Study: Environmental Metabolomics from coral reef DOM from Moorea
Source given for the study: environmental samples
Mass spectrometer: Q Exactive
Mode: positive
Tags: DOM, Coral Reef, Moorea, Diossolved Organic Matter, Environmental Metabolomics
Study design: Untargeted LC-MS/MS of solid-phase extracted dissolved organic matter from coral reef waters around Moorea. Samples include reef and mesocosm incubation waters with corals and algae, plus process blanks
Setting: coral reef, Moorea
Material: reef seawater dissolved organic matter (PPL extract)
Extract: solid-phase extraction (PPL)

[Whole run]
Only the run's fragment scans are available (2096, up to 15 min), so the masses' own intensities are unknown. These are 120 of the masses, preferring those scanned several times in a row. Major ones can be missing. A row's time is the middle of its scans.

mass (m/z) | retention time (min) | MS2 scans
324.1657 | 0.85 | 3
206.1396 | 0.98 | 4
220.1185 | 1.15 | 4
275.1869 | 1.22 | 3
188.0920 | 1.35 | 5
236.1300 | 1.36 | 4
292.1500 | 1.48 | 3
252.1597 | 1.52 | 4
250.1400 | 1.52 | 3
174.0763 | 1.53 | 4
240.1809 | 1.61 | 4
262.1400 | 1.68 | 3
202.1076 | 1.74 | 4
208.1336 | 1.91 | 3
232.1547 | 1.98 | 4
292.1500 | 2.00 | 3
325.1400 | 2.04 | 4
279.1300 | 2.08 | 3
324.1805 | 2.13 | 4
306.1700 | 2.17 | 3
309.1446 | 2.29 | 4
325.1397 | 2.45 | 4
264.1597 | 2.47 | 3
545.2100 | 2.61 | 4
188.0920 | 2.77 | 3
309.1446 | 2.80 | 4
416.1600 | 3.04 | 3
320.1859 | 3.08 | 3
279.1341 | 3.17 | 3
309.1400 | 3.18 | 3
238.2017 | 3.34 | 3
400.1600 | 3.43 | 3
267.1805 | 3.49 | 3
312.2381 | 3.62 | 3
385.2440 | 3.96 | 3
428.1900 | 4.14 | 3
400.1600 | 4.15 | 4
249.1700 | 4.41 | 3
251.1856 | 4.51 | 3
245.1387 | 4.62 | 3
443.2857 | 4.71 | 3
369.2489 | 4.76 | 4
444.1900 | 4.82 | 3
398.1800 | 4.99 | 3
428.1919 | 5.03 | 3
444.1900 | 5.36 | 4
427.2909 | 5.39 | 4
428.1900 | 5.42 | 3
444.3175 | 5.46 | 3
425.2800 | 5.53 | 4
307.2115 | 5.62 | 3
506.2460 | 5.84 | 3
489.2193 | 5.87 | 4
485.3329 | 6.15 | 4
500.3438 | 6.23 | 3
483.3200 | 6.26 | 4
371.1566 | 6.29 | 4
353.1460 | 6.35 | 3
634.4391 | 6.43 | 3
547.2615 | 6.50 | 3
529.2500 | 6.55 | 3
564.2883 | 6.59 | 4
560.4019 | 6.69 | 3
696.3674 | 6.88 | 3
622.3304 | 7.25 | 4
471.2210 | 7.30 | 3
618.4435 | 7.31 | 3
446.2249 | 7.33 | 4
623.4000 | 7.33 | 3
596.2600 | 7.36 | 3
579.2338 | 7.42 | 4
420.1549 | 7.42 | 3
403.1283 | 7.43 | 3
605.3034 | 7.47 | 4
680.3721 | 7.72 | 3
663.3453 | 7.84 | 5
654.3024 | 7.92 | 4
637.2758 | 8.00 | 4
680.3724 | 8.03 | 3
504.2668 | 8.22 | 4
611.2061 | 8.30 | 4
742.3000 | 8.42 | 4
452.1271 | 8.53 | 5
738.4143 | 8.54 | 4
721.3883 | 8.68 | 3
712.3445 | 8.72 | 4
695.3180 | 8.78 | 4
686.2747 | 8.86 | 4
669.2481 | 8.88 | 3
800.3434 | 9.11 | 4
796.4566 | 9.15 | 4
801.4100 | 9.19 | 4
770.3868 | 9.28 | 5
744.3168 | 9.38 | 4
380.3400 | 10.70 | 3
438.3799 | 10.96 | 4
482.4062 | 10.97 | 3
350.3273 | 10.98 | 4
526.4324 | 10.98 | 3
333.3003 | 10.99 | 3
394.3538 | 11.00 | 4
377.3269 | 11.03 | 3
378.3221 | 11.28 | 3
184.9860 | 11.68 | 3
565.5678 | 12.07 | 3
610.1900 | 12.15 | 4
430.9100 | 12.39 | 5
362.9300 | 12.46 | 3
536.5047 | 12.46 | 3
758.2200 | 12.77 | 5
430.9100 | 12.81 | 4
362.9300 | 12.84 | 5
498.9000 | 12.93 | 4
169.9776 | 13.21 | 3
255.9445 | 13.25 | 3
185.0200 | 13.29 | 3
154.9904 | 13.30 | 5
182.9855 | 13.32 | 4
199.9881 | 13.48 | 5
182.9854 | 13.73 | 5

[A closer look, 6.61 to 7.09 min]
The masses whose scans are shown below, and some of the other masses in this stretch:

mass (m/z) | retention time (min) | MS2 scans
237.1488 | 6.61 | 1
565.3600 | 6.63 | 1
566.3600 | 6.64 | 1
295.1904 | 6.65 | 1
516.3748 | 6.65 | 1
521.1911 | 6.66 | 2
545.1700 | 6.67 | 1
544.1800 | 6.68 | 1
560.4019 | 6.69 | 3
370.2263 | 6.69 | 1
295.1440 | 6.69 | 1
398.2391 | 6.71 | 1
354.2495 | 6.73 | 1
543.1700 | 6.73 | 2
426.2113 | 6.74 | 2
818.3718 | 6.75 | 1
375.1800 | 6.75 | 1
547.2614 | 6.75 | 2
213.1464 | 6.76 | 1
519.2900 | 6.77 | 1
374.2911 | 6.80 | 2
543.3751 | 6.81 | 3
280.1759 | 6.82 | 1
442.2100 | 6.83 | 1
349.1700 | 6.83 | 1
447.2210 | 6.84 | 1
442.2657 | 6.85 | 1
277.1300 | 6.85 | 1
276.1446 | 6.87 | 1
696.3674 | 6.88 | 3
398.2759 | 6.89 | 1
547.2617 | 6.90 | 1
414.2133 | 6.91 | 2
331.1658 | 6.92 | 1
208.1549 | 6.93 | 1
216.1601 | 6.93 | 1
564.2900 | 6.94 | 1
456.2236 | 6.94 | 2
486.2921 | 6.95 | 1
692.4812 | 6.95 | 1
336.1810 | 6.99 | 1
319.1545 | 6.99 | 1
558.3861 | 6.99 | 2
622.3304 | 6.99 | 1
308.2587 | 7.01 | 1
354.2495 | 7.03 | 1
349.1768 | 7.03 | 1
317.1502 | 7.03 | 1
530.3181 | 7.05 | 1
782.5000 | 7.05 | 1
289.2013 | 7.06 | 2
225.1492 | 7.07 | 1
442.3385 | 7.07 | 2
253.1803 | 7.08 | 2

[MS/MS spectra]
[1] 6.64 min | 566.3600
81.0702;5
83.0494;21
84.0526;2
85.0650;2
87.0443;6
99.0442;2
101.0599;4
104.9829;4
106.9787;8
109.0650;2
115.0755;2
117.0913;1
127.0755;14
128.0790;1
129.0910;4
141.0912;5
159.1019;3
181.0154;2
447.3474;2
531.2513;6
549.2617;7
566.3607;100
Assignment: Small ions: 159.1019 C8H15O3+, 141.0912 C8H13O2+, 129.0910 C7H13O2+, 127.0755 C7H11O2+, 117.0913 C6H13O2+, 115.0755 C6H11O2+, 109.0650 C7H9O+, 101.0599 C5H9O2+, 99.0442 C5H7O2+, 87.0443 C4H7O2+, 85.0650 C5H9O+, 83.0494 C5H7O+, 81.0702 C6H9+. Formula: undetermined. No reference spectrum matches.

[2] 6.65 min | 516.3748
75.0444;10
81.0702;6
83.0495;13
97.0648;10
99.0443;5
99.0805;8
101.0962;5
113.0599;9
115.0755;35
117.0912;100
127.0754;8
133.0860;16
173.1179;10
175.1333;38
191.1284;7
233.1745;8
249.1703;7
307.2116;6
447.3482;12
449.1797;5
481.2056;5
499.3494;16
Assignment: Ion C24H54NO10+, likely [M+NH4]+ of C24H50O10; structure open. Estimated probability 0.94.
Annotated peaks: 499.3494: C24H51O10+ loss of NH3; 249.1703: C12H25O5+; 233.1745: C12H25O4+; 191.1284: C9H19O4+; 175.1333: C9H19O3+; 173.1179: C9H17O3+; 133.0860: C6H13O3+; 127.0754: C7H11O2+; 117.0912: C6H13O2+; 115.0755: C6H11O2+; 113.0599: C6H9O2+; 101.0962: C6H13O+; 99.0805: C6H11O+; 99.0443: C5H7O2+; 97.0648: C6H9O+; 83.0495: C5H7O+; 81.0702: C6H9+; 75.0444: C3H7O2+

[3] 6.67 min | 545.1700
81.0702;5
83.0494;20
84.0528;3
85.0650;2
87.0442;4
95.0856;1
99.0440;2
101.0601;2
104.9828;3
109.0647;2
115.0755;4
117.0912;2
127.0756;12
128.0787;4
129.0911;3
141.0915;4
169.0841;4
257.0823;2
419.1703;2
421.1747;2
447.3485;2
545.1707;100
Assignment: Small ions: 141.0915 C8H13O2+, 129.0911 C7H13O2+, 127.0756 C7H11O2+, 117.0912 C6H13O2+, 115.0755 C6H11O2+, 109.0647 C7H9O+, 101.0601 C5H9O2+, 99.0440 C5H7O2+, 95.0856 C7H11+, 87.0442 C4H7O2+, 85.0650 C5H9O+, 83.0494 C5H7O+, 81.0702 C6H9+. Formula: undetermined. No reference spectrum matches.

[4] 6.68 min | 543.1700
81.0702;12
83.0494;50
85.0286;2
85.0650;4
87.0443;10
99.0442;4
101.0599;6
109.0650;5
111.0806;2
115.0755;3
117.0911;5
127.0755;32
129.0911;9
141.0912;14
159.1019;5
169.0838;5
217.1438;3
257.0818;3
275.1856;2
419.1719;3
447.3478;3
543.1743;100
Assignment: Small ions: 159.1019 C8H15O3+, 141.0912 C8H13O2+, 129.0911 C7H13O2+, 127.0755 C7H11O2+, 117.0911 C6H13O2+, 115.0755 C6H11O2+, 109.0650 C7H9O+, 101.0599 C5H9O2+, 99.0442 C5H7O2+, 87.0443 C4H7O2+, 85.0650 C5H9O+, 83.0494 C5H7O+, 81.0702 C6H9+. Ranked ion formulas (unconfirmed): C24H31O14+ 0.29; C22H32NaO14+ 0.21; C28H31O9S+ 0.09. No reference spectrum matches.

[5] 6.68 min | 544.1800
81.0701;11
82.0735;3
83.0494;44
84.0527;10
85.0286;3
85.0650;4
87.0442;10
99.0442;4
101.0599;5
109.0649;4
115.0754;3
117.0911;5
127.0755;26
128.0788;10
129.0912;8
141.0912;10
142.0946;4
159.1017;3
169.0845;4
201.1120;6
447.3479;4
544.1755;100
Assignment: Small ions: 159.1017 C8H15O3+, 141.0912 C8H13O2+, 129.0912 C7H13O2+, 127.0755 C7H11O2+, 117.0911 C6H13O2+, 115.0754 C6H11O2+, 109.0649 C7H9O+, 101.0599 C5H9O2+, 99.0442 C5H7O2+, 87.0442 C4H7O2+, 85.0650 C5H9O+, 85.0286 C4H5O2+, 83.0494 C5H7O+, 81.0701 C6H9+. Ranked ion formulas (unconfirmed): C25H31NNaO11+ 0.16. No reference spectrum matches.

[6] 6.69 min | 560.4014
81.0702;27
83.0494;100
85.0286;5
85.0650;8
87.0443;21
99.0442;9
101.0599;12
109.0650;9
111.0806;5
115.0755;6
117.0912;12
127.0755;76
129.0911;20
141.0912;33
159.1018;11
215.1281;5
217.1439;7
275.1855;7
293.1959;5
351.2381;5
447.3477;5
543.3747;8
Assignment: Ion C26H58NO11+, likely [M+NH4]+ of C26H54O11; structure open. Estimated probability 0.96.
Annotated peaks: 543.3747: C26H55O11+ loss of NH3; 293.1959: C14H29O6+; 275.1855: C14H27O5+; 217.1439: C11H21O4+; 215.1281: C11H19O4+; 159.1018: C8H15O3+; 141.0912: C8H13O2+; 129.0911: C7H13O2+; 127.0755: C7H11O2+; 117.0912: C6H13O2+; 115.0755: C6H11O2+; 111.0806: C7H11O+; 109.0650: C7H9O+; 101.0599: C5H9O2+; 99.0442: C5H7O2+; 87.0443: C4H7O2+; 85.0650: C5H9O+; 85.0286: C4H5O2+; 83.0494: C5H7O+; 81.0702: C6H9+

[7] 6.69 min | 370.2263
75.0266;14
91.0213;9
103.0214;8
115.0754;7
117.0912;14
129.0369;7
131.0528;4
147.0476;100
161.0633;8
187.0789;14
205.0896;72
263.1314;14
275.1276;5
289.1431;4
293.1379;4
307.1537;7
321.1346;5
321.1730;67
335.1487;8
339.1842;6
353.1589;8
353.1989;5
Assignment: Small ions: 117.0912 C6H13O2+, 115.0754 C6H11O2+. Ranked ion formulas (unconfirmed): C16H36NO6S+ 0.10. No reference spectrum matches.

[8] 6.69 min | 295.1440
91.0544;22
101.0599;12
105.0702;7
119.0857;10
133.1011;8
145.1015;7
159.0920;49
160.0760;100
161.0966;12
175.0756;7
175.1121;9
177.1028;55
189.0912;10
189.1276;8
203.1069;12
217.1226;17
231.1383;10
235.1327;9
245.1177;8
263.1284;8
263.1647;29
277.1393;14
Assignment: Ion C18H19N2O2+, likely [M+H]+ of C18H18N2O2; structure open. Estimated probability 0.94.
Annotated peaks: 217.1226: C14H17O2+ loss of C4H2N2; 203.1069: C13H15O2+ loss of C5H4N2; 189.0912: C12H13O2+; 177.1028: C10H13N2O+; 175.1121: C12H15O+; 175.0756: C11H11O2+; 160.0760: C10H10NO+; 159.0920: C10H11N2+; 145.1015: C11H13+; 133.1011: C10H13+; 119.0857: C9H11+; 105.0702: C8H9+; 101.0599: C5H9O2+; 91.0544: C7H7+
Possible structures for C18H18N2O2 [M+H]+ (probability): O=C(Cc1ccccc1)NCCc1c[nH]c2ccc(O)cc12 (in silico) (0.06); N-[2-(2-oxo-1,3-dihydroindol-3-yl)ethyl]-2-phenylacetamide, O=C(Cc1ccccc1)NCCC1C(=O)Nc2ccccc21 (0.04); none of these (0.90)

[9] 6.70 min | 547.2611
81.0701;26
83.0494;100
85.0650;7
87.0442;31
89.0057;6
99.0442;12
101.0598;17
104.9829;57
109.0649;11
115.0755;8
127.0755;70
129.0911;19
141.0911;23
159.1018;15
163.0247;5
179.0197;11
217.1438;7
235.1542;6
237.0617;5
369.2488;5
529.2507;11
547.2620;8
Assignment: Mass differences fit H2O to 529.2507. Ranked ion formulas (unconfirmed): C23H47O10S2+ 0.77. Top candidate: [M+H]+ of C23H46O10S2. If C23H47O10S2+: assigned product ions: 529.2507 C23H45O9S2+, 369.2488 C17H37O8+, 235.1542 C11H23O5+, 217.1438 C11H21O4+, 159.1018 C8H15O3+, 141.0911 C8H13O2+, 129.0911 C7H13O2+, 127.0755 C7H11O2+, 115.0755 C6H11O2+, 109.0649 C7H9O+, 101.0598 C5H9O2+, 99.0442 C5H7O2+, 89.0057 C3H5OS+, 87.0442 C4H7O2+, 85.0650 C5H9O+, 83.0494 C5H7O+, 81.0701 C6H9+. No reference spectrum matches.

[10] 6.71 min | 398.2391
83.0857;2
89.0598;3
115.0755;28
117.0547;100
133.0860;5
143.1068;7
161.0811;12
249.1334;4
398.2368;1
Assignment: Ion C17H36NO9+, likely [M+NH4]+ of C17H32O9; structure open. Estimated probability 0.94. Likely class: Carboxylic acids and derivatives.
Annotated peaks: 398.2368: C17H36NO9+ (precursor); 161.0811: C7H13O4+; 143.1068: C8H15O2+; 133.0860: C6H13O3+; 117.0547: C5H9O3+; 115.0755: C6H11O2+
Possible structures for C17H32O9 [M+NH4]+ (probability): C=COCCOCCOCCOCCOCCOCCOCC(=O)OC (0.44); C=COCCOCCOCCOCCOCCOCCOCCC(=O)O (0.05); CCCC(=O)OCCOCCOCCOCCOCCOCC(=O)OC (0.03); none of these (0.48)

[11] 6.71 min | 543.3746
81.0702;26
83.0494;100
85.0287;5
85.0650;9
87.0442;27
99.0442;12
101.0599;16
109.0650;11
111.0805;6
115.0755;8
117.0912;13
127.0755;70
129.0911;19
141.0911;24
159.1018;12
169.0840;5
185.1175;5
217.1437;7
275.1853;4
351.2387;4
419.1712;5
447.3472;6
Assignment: Ion C26H55O11+, likely [M+H]+ of C26H54O11; structure open. Estimated probability 0.76.
Annotated peaks: 351.2387: C17H35O7+; 275.1853: C14H27O5+; 217.1437: C11H21O4+; 185.1175: C10H17O3+; 159.1018: C8H15O3+; 141.0911: C8H13O2+; 129.0911: C7H13O2+; 127.0755: C7H11O2+; 117.0912: C6H13O2+; 115.0755: C6H11O2+; 111.0805: C7H11O+; 109.0650: C7H9O+; 101.0599: C5H9O2+; 99.0442: C5H7O2+; 87.0442: C4H7O2+; 85.0650: C5H9O+; 85.0287: C4H5O2+; 83.0494: C5H7O+; 81.0702: C6H9+

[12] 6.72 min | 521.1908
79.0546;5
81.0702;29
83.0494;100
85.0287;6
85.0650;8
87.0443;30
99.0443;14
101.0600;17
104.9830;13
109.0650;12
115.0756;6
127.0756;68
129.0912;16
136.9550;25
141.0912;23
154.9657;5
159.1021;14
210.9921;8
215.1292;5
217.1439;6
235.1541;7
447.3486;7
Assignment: Small ions: 159.1021 C8H15O3+, 141.0912 C8H13O2+, 129.0912 C7H13O2+, 127.0756 C7H11O2+, 115.0756 C6H11O2+, 109.0650 C7H9O+, 101.0600 C5H9O2+, 99.0443 C5H7O2+, 87.0443 C4H7O2+, 85.0650 C5H9O+, 85.0287 C4H5O2+, 83.0494 C5H7O+, 81.0702 C6H9+, 79.0546 C6H7+. Ranked ion formulas (unconfirmed): C19H39O12P2+ 0.32. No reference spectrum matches.

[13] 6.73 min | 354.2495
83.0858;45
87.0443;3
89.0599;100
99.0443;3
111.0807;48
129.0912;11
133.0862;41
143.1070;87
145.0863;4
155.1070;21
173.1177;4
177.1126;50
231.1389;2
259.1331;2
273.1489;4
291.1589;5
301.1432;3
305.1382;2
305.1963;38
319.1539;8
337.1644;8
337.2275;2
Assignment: Ion C16H36NO7+, likely [M+NH4]+ of C16H32O7; structure open. Estimated probability 1.00.
Annotated peaks: 305.1963: C15H29O6+; 177.1126: C8H17O4+; 173.1177: C9H17O3+; 155.1070: C9H15O2+; 143.1070: C8H15O2+; 133.0862: C6H13O3+; 129.0912: C7H13O2+; 111.0807: C7H11O+; 89.0599: C4H9O2+; 83.0858: C6H11+

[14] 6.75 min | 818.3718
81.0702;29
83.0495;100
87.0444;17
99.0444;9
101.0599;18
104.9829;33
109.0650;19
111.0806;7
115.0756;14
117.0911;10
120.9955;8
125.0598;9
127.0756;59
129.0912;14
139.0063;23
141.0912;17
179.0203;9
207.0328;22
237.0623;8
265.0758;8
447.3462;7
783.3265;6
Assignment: Small ions: 141.0912 C8H13O2+, 129.0912 C7H13O2+, 127.0756 C7H11O2+, 125.0598 C7H9O2+, 117.0911 C6H13O2+, 115.0756 C6H11O2+, 111.0806 C7H11O+, 109.0650 C7H9O+, 101.0599 C5H9O2+, 99.0444 C5H7O2+, 87.0444 C4H7O2+, 83.0495 C5H7O+, 81.0702 C6H9+. Formula: undetermined. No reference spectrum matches.

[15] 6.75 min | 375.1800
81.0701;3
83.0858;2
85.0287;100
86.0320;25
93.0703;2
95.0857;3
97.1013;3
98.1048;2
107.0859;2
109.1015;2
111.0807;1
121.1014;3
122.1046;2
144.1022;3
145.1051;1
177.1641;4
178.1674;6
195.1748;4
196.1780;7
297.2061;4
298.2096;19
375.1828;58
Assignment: Comes out with scan 13, and the two masses fit one molecule, C16H32O7, as [M+NH4]+ there and [M+K]+ here. Without that clue: Small ions: 85.0287 C4H5O2+. Ranked ion formulas (unconfirmed): C21H27O6+ 0.49. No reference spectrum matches.

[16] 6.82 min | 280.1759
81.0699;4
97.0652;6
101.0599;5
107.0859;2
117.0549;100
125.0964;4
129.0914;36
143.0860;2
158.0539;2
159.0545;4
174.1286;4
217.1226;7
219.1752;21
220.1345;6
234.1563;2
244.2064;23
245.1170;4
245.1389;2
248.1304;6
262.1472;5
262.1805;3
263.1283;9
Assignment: Best ion formula, uncertain: C12H26NO6+. Estimated probability 0.66.
Annotated peaks: 129.0914: C7H13O2+; 117.0549: C5H9O3+; 101.0599: C5H9O2+; 97.0652: C6H9O+

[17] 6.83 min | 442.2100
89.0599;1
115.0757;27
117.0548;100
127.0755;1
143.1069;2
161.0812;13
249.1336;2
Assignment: Small ions: 161.0812 C7H13O4+, 117.0548 C5H9O3+, 115.0757 C6H11O2+. Formula: undetermined. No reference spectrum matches.

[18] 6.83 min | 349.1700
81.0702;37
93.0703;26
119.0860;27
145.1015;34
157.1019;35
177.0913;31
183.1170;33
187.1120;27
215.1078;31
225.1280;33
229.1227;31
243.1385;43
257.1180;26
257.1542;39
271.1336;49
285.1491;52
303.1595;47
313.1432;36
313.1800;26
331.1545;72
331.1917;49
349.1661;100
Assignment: Likely calcium adduct ion: CaC15H32NO3Cl+. Estimated probability 0.51.

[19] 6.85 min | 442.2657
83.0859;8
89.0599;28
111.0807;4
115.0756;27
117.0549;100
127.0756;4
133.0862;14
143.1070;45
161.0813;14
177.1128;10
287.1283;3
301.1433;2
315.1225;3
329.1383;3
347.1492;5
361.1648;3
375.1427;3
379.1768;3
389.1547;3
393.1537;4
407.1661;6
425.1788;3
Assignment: Ion C19H40NO10+, likely [M+NH4]+ of C19H36O10; structure open. Estimated probability 0.99.
Annotated peaks: 177.1128: C8H17O4+; 161.0813: C7H13O4+; 143.1070: C8H15O2+; 133.0862: C6H13O3+; 127.0756: C7H11O2+; 117.0549: C5H9O3+; 115.0756: C6H11O2+; 111.0807: C7H11O+; 89.0599: C4H9O2+; 83.0859: C6H11+

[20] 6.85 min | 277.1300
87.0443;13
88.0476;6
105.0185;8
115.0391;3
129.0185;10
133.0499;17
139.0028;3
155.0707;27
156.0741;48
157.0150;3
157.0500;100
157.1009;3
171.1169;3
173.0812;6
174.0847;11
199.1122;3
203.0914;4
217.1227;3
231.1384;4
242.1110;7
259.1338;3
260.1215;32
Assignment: Tentatively Triethyl citrate, CCOC(=O)CC(O)(CC(=O)OCC)C(=O)OCC or a related isomer (C12H20O7, [M+H]+). Estimated probability 0.60.
Annotated peaks: 173.0812: C8H13O4+; 157.0500: C7H9O4+; 155.0707: C8H11O3+; 133.0499: C5H9O4+; 129.0185: C5H5O4+; 105.0185: C3H5O4+; 87.0443: C4H7O2+
Possible structures for C12H20O7 [M+H]+ (probability): Triethyl citrate, CCOC(=O)CC(O)(CC(=O)OCC)C(=O)OCC (0.20); none of these (0.80)

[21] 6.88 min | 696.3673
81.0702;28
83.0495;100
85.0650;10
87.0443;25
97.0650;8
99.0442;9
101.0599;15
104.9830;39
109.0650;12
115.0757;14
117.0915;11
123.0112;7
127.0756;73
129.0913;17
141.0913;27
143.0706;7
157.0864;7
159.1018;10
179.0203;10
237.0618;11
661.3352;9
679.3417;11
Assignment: Mass differences fit NH3 to 679.3417. Small ions: 159.1018 C8H15O3+, 157.0864 C8H13O3+, 143.0706 C7H11O3+, 141.0913 C8H13O2+, 129.0913 C7H13O2+, 127.0756 C7H11O2+, 117.0915 C6H13O2+, 115.0757 C6H11O2+, 109.0650 C7H9O+, 101.0599 C5H9O2+, 99.0442 C5H7O2+, 97.0650 C6H9O+, 87.0443 C4H7O2+, 85.0650 C5H9O+, 83.0495 C5H7O+, 81.0702 C6H9+. Formula: undetermined. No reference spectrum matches.

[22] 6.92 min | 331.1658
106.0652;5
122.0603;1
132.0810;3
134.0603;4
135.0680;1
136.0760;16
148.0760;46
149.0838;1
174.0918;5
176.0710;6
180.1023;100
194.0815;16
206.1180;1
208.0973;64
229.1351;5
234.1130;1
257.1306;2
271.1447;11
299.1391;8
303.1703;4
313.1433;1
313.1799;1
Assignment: The ion is C18H23N2O4+. Estimated probability 1.00.
Annotated peaks: 299.1391: C17H19N2O3+ loss of CH4O; 271.1447: C16H19N2O2+ loss of C2H4O2; 208.0973: C11H14NO3+; 194.0815: C10H12NO3+; 180.1023: C10H14NO2+; 176.0710: C10H10NO2+; 174.0918: C11H12NO+; 148.0760: C9H10NO+; 136.0760: C8H10NO+; 106.0652: C7H8N+

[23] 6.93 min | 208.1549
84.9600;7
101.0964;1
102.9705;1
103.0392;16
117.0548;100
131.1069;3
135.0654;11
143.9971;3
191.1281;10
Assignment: Ion C9H22NO4+, likely [M+NH4]+ of C9H18O4; structure open. Some main peaks are unassigned, so the spectrum may be mixed.

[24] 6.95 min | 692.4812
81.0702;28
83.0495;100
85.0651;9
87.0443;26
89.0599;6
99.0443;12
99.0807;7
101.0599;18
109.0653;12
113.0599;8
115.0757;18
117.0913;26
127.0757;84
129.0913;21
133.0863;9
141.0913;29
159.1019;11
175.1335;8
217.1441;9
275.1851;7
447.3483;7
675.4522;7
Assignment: Small ions: 159.1019 C8H15O3+, 141.0913 C8H13O2+, 133.0863 C6H13O3+, 129.0913 C7H13O2+, 127.0757 C7H11O2+, 117.0913 C6H13O2+, 115.0757 C6H11O2+, 113.0599 C6H9O2+, 109.0653 C7H9O+, 101.0599 C5H9O2+, 99.0807 C6H11O+, 99.0443 C5H7O2+, 89.0599 C4H9O2+, 87.0443 C4H7O2+, 85.0651 C5H9O+, 83.0495 C5H7O+, 81.0702 C6H9+. Formula: undetermined. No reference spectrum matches.

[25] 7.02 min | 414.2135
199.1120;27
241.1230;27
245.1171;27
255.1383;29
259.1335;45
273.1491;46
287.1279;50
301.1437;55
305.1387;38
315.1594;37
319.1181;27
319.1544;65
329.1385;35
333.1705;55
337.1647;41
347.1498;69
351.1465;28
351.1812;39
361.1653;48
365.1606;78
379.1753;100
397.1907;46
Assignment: Ion C20H32NO8+, likely [M+NH4]+ of C20H28O8; structure open. Estimated probability 0.97.
Annotated peaks: 379.1753: C20H27O7+ loss of H2O + NH3; 365.1606: C19H25O7+; 361.1653: C20H25O6+ loss of 2 H2O + NH3; 351.1812: C19H27O6+ loss of CH5NO2; 347.1498: C19H23O6+; 337.1647: C18H25O6+ loss of C2H7NO2; 333.1705: C19H25O5+; 329.1385: C19H21O5+; 319.1544: C18H23O5+; 319.1181: C17H19O6+; 315.1594: C19H23O4+; 305.1387: C17H21O5+; 301.1437: C18H21O4+; 287.1279: C17H19O4+; 273.1491: C17H21O3+; 255.1383: C17H19O2+; 199.1120: C14H15O+

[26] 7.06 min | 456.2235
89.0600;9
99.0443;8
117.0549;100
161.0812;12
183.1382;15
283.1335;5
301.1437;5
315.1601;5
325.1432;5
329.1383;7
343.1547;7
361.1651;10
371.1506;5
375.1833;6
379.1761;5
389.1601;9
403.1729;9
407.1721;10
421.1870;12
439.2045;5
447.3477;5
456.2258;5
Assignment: Ion C22H34NO9+, likely [M+NH4]+ of C22H30O9; structure open. Estimated probability 0.71.
Annotated peaks: 456.2258: C22H34NO9+ (precursor); 421.1870: C22H29O8+ loss of H2O + NH3; 407.1721: C21H27O8+; 389.1601: C21H25O7+; 379.1761: C20H27O7+ loss of C2H7NO2; 371.1506: C21H23O6+; 361.1651: C20H25O6+; 343.1547: C20H23O5+; 329.1383: C19H21O5+; 325.1432: C20H21O4+; 315.1601: C19H23O4+; 183.1382: C11H19O2+; 161.0812: C7H13O4+; 117.0549: C5H9O3+; 99.0443: C5H7O2+; 89.0600: C4H9O2+

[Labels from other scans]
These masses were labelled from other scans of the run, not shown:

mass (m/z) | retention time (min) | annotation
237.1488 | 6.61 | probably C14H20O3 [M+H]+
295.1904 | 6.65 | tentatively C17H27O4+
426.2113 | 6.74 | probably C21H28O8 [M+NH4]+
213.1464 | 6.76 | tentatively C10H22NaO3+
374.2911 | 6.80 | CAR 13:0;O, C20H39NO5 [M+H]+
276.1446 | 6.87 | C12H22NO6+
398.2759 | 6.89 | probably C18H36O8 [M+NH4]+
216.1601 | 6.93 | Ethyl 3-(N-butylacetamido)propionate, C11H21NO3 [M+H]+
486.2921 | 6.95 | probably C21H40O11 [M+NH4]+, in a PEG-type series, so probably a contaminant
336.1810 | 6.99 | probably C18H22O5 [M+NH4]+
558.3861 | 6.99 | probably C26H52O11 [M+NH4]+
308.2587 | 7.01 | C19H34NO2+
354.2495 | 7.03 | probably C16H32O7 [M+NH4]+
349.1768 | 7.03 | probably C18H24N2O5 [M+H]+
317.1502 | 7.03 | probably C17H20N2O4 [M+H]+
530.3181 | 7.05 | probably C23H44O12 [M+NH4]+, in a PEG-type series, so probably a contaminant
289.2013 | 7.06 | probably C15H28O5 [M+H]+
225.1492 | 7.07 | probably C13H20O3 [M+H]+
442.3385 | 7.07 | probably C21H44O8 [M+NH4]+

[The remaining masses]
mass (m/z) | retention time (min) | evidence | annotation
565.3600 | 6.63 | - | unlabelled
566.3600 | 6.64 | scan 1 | unlabelled
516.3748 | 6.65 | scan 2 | probably C24H50O10 [M+NH4]+
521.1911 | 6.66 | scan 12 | unlabelled
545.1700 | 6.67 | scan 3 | unlabelled
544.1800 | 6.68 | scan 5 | unlabelled
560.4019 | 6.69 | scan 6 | probably C26H54O11 [M+NH4]+
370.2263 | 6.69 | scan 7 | unlabelled
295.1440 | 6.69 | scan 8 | probably C18H18N2O2 [M+H]+
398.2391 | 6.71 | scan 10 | probably C17H32O9 [M+NH4]+, in a PEG-type series, so probably a contaminant
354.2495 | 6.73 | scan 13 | probably C16H32O7 [M+NH4]+
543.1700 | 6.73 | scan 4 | unlabelled
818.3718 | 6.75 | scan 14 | unlabelled
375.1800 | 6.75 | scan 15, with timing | probably [M+K]+ of the molecule that gives 354.2495 (C16H32O7)
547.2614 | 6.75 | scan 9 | unlabelled
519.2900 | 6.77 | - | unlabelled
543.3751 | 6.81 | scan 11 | probably C26H54O11 [M+H]+
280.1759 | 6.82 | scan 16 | tentatively C12H26NO6+
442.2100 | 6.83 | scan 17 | unlabelled
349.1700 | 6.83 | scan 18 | probably a calcium adduct ion
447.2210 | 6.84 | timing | probably [M+Na]+ of the molecule that gives 442.2657 (C19H36O10), in a PEG-type series, so probably a contaminant
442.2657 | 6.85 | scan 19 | probably C19H36O10 [M+NH4]+, in a PEG-type series, so probably a contaminant
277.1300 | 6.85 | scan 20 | tentatively Triethyl citrate or an isomer, C12H20O7 [M+H]+, usually a lab contaminant
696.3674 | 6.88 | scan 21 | unlabelled
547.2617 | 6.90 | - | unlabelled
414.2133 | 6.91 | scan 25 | probably C20H28O8 [M+NH4]+
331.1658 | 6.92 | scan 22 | C18H23N2O4+
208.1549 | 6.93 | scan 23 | probably C9H18O4 [M+NH4]+ (the spectrum may be mixed)
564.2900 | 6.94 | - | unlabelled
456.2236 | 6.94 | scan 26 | probably C22H30O9 [M+NH4]+
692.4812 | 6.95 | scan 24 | unlabelled
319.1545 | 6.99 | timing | probably [M+H]+ of the molecule that gives 336.1810 (C18H22O5)
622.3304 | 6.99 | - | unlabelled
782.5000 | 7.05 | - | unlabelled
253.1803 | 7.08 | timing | probably [M+H-2H2O]+ of the molecule that gives 289.2013 (C15H28O5)

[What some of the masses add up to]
- At 6.73 min, 2 masses probably come from one molecule, C16H32O7: 354.2495 [M+NH4]+ and 375.1800 [M+K]+.
- At 6.85 min, 2 masses probably come from one molecule, C19H36O10, in a PEG-type series, so probably a contaminant: 442.2657 [M+NH4]+ and 447.2210 [M+Na]+.
- At 6.99 min, 2 masses probably come from one molecule, C18H22O5: 336.1810 [M+NH4]+ and 319.1545 [M+H]+.
- At 7.06 min, 2 masses probably come from one molecule, C15H28O5: 289.2013 [M+H]+ and 253.1803 [M+H-2H2O]+.